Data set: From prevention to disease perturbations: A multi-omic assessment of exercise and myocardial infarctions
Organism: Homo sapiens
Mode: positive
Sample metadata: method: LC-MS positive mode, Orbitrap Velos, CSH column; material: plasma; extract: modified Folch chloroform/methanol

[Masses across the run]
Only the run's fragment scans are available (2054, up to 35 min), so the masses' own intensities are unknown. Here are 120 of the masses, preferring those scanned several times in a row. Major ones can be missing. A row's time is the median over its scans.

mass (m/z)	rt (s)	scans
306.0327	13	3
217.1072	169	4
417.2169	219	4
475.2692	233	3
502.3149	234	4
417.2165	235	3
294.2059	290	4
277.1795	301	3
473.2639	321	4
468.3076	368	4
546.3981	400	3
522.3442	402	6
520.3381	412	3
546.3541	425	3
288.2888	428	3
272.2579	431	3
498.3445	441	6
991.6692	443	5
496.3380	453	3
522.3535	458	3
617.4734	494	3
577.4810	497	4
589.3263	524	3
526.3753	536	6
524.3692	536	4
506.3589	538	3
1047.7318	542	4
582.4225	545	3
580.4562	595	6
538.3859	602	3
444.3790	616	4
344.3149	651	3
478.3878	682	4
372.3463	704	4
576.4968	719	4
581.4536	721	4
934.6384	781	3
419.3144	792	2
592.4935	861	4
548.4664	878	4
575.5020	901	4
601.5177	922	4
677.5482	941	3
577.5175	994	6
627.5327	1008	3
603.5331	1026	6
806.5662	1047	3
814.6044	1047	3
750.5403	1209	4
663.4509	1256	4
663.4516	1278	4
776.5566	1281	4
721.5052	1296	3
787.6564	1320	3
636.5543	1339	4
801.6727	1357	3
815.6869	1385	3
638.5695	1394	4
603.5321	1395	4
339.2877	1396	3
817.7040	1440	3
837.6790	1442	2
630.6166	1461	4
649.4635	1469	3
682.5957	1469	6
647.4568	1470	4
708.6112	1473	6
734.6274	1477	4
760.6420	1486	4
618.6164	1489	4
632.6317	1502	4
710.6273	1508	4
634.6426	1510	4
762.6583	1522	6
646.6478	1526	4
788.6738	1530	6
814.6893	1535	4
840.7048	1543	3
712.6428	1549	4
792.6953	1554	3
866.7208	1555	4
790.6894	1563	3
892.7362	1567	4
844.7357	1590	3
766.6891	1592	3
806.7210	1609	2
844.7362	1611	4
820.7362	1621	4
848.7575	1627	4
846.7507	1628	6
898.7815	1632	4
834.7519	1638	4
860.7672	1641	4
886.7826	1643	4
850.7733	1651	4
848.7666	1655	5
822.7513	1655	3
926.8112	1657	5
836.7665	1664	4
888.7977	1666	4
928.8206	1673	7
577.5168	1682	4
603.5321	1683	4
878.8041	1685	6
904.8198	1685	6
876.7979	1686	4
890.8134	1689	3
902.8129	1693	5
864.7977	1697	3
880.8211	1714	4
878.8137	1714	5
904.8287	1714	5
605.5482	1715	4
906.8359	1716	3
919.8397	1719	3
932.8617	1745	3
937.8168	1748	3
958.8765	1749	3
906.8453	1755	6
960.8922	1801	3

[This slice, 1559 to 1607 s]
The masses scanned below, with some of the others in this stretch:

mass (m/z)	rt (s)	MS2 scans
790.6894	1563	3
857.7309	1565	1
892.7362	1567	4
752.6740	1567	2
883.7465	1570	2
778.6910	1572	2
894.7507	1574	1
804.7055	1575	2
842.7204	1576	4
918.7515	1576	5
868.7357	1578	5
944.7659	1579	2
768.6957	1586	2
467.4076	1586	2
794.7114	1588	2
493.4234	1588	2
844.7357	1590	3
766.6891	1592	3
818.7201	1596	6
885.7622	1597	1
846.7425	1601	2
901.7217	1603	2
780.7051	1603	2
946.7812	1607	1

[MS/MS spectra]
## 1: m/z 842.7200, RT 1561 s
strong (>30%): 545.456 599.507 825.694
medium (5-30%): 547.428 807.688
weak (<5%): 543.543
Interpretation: Ion C53H96NO6+, likely [M+NH4]+ of C53H92O6; structure open. Confidence 0.96. Likely class: Glycerolipids.
Annotated peaks: 545.456 = C35H61O4+; 807.688 = C53H91O5+; 825.694 = C53H93O6+

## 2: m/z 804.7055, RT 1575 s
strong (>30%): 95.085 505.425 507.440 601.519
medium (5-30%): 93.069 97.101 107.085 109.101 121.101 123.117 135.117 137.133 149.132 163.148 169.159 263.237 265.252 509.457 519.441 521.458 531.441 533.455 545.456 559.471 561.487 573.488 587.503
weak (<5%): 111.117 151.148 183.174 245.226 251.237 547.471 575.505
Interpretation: [M+NH4]+ of TG 47:3, C50H90O6 (rule-based lipid annotation). Sum composition; the individual chains are not resolved.
Annotated peaks: 93.069 = C7H9+; 95.085 = C7H11+; 97.101 = C7H13+; 107.085 = C8H11+; 109.101 = C8H13+; 111.117 = C8H15+; 121.101 = C9H13+; 123.117 = C9H15+; 135.117 = C10H15+; 137.133 = C10H17+; 149.132 = C11H17+; 151.148 = C11H19+; 163.148 = C12H19+; 169.159 = C11H21O+; 183.174 = C12H23O+; 245.226 = C18H29+; 251.237 = C17H31O+; 263.237 = C18H31O+; 265.252 = C18H33O+; 505.425 = C32H57O4+; 507.440 = C32H59O4+; 509.457 = C32H61O4+; 519.441 = C33H59O4+; 521.458 = C33H61O4+; 531.441 = C34H59O4+; 533.455 = C34H61O4+; 545.456 = C35H61O4+; 547.471 = C35H63O4+; 559.471 = C36H63O4+; 561.487 = C36H65O4+; 573.488 = C37H65O4+; 575.505 = C37H67O4+; 587.503 = C38H67O4+; 601.519 = C39H69O4+

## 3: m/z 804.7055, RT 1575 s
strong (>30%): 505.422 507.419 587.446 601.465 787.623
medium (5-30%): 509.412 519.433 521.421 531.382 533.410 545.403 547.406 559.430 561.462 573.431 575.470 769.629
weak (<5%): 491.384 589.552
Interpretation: Tentative composition C50H94NO6+. Some main peaks are unassigned, so the spectrum may be mixed.

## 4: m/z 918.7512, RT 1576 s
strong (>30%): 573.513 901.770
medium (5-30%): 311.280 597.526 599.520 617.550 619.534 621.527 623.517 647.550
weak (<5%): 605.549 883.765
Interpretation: Tentative composition C59H100NO6+. Confidence 0.77. Likely class: Glycerolipids.
Annotated peaks: 573.513 = C37H67NO3+•; 599.520 = C43H67O+; 605.549 = C39H73O4+; 617.550 = C40H73O4+

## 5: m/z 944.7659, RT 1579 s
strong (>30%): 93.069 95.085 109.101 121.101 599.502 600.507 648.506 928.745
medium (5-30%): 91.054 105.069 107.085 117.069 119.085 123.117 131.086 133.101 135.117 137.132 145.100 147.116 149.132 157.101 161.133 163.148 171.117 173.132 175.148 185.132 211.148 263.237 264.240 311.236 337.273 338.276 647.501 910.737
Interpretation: triacylglycerol; TG 58:10; C61H98O6; [M+NH4]+.
Annotated peaks: 91.054 = C7H7+; 93.069 = C7H9+; 95.085 = C7H11+; 105.069 = C8H9+; 107.085 = C8H11+; 109.101 = C8H13+; 117.069 = C9H9+; 119.085 = C9H11+; 121.101 = C9H13+; 123.117 = C9H15+; 131.086 = C10H11+; 133.101 = C10H13+; 135.117 = C10H15+; 137.132 = C10H17+; 145.100 = C11H13+; 147.116 = C11H15+; 149.132 = C11H17+; 157.101 = C12H13+; 161.133 = C12H17+; 163.148 = C12H19+; 171.117 = C13H15+; 173.132 = C13H17+; 175.148 = C13H19+; 185.132 = C14H17+; 211.148 = C16H19+; 263.237 = C18H31O+; 311.236 = C22H31O+; 337.273 = C21H37O3+; 599.502 = C39H67O4+; 647.501 = C43H67O4+

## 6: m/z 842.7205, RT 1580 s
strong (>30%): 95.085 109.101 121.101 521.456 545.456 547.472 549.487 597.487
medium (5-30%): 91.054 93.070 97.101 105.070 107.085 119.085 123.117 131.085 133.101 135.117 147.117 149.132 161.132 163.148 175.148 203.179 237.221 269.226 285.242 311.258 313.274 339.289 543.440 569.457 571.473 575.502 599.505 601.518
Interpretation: [M+NH4]+ of TG 50:5, C53H92O6 (rule-based lipid annotation). Sum composition; the individual chains are not resolved.
Annotated peaks: 91.054 = C7H7+; 93.070 = C7H9+; 95.085 = C7H11+; 97.101 = C7H13+; 105.070 = C8H9+; 107.085 = C8H11+; 109.101 = C8H13+; 119.085 = C9H11+; 121.101 = C9H13+; 123.117 = C9H15+; 131.085 = C10H11+; 133.101 = C10H13+; 135.117 = C10H15+; 147.117 = C11H15+; 149.132 = C11H17+; 161.132 = C12H17+; 163.148 = C12H19+; 175.148 = C13H19+; 203.179 = C15H23+; 237.221 = C16H29O+; 269.226 = C20H29+; 285.242 = C17H33O3+; 311.258 = C19H35O3+; 313.274 = C19H37O3+; 339.289 = C21H39O3+; 521.456 = C33H61O4+; 543.440 = C35H59O4+; 545.456 = C35H61O4+; 547.472 = C35H63O4+; 549.487 = C35H65O4+; 569.457 = C37H61O4+; 571.473 = C37H63O4+; 575.502 = C37H67O4+; 597.487 = C39H65O4+; 599.505 = C39H67O4+; 601.518 = C39H69O4+

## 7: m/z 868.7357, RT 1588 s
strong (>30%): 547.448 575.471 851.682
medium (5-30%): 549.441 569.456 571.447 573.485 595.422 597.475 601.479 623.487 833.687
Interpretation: Tentative composition C55H98NO6+. Some main peaks are unassigned, so the spectrum may be mixed.

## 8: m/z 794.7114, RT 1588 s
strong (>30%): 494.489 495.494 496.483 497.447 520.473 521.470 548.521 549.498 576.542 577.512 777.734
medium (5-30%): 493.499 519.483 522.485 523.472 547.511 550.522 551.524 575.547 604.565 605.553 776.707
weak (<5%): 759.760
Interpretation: Ion formula C49H94NO6+; adduct and structure open. The selected precursor is its M+2 isotope peak.

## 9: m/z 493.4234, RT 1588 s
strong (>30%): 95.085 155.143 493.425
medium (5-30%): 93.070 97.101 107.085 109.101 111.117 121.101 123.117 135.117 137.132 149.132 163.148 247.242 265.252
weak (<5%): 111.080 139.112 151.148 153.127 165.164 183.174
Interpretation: Ion formula C31H57O4+; adduct and structure open. Confidence 0.98. Likely class: Glycerolipids.
Annotated peaks: 93.070 = C7H9+; 95.085 = C7H11+; 97.101 = C7H13+; 107.085 = C8H11+; 109.101 = C8H13+; 111.080 = C7H11O+; 111.117 = C8H15+; 121.101 = C9H13+; 123.117 = C9H15+; 135.117 = C10H15+; 137.132 = C10H17+; 139.112 = C9H15O+; 149.132 = C11H17+; 151.148 = C11H19+; 153.127 = C10H17O+; 155.143 = C10H19O+; 163.148 = C12H19+; 165.164 = C12H21+; 183.174 = C12H23O+; 247.242 = C18H31+; 265.252 = C18H33O+; 493.425 = precursor

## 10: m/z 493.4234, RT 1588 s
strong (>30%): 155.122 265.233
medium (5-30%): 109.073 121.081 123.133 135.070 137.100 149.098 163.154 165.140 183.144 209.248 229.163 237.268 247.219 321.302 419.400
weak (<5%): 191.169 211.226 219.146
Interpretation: Ion formula C31H57O4+; adduct and structure open. A better scan would help confirm this. Some main peaks are unassigned, so the spectrum may be mixed.

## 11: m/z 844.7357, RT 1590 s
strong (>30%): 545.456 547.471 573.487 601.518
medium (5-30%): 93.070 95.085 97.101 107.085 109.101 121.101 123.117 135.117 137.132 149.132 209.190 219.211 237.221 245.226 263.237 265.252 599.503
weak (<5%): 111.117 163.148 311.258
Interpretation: [M+NH4]+ of TG 50:4, C53H94O6 (rule-based lipid annotation).
Annotated peaks: 93.070 = C7H9+; 95.085 = C7H11+; 97.101 = C7H13+; 107.085 = C8H11+; 109.101 = C8H13+; 111.117 = C8H15+; 121.101 = C9H13+; 123.117 = C9H15+; 135.117 = C10H15+; 137.132 = C10H17+; 149.132 = C11H17+; 163.148 = C12H19+; 209.190 = C14H25O+; 219.211 = C16H27+; 237.221 = C16H29O+; 245.226 = C18H29+; 263.237 = C18H31O+; 265.252 = C18H33O+; 311.258 = C19H35O3+; 545.456 = C35H61O4+; 547.471 = C35H63O4+; 573.487 = C37H65O4+; 599.503 = C39H67O4+; 601.518 = C39H69O4+

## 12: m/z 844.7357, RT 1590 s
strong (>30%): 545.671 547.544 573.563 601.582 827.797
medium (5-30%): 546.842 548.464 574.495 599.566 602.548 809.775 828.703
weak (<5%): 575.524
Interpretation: Tentative composition C53H98NO6+.

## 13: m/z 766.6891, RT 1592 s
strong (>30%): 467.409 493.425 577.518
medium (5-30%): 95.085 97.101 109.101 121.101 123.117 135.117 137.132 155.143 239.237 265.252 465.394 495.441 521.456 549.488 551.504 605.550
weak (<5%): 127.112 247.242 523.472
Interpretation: [M+NH4]+ of TG 44:1, C47H88O6 (rule-based lipid annotation).
Annotated peaks: 95.085 = C7H11+; 97.101 = C7H13+; 109.101 = C8H13+; 121.101 = C9H13+; 123.117 = C9H15+; 127.112 = C8H15O+; 135.117 = C10H15+; 137.132 = C10H17+; 155.143 = C10H19O+; 239.237 = C16H31O+; 247.242 = C18H31+; 265.252 = C18H33O+; 465.394 = C29H53O4+; 467.409 = C29H55O4+; 493.425 = C31H57O4+; 495.441 = C31H59O4+; 521.456 = C33H61O4+; 523.472 = C33H63O4+; 549.488 = C35H65O4+; 551.504 = C35H67O4+; 577.518 = C37H69O4+; 605.550 = C39H73O4+

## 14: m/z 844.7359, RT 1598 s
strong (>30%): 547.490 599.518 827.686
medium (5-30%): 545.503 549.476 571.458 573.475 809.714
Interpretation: Tentative composition C53H98NO6+.

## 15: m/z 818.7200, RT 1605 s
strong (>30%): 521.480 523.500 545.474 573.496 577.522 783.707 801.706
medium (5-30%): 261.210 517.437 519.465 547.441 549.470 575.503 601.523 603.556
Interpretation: Ion formula C51H96NO6+; adduct and structure open.

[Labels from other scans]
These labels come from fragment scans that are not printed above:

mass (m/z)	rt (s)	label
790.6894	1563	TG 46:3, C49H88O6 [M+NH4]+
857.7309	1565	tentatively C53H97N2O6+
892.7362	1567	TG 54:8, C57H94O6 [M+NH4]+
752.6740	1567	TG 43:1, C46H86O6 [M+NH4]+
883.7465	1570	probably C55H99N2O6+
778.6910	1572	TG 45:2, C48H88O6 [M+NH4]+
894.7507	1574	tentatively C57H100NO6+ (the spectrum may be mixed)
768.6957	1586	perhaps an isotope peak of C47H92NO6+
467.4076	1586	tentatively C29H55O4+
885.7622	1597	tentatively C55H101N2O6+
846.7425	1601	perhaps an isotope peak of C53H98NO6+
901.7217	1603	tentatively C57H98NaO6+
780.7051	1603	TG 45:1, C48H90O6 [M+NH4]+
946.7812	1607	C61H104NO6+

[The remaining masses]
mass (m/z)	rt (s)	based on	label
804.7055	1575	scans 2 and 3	TG 47:3, C50H90O6 [M+NH4]+
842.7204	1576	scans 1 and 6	TG 50:5, C53H92O6 [M+NH4]+
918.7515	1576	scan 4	tentatively C59H100NO6+
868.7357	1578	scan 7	tentatively C55H98NO6+ (the spectrum may be mixed)
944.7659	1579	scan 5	TG 58:10, C61H98O6 [M+NH4]+
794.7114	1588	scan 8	perhaps an isotope peak of C49H94NO6+
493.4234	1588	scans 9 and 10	C31H57O4+
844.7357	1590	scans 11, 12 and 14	TG 50:4, C53H94O6 [M+NH4]+
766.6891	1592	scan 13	TG 44:1, C47H88O6 [M+NH4]+
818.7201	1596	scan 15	probably C51H96NO6+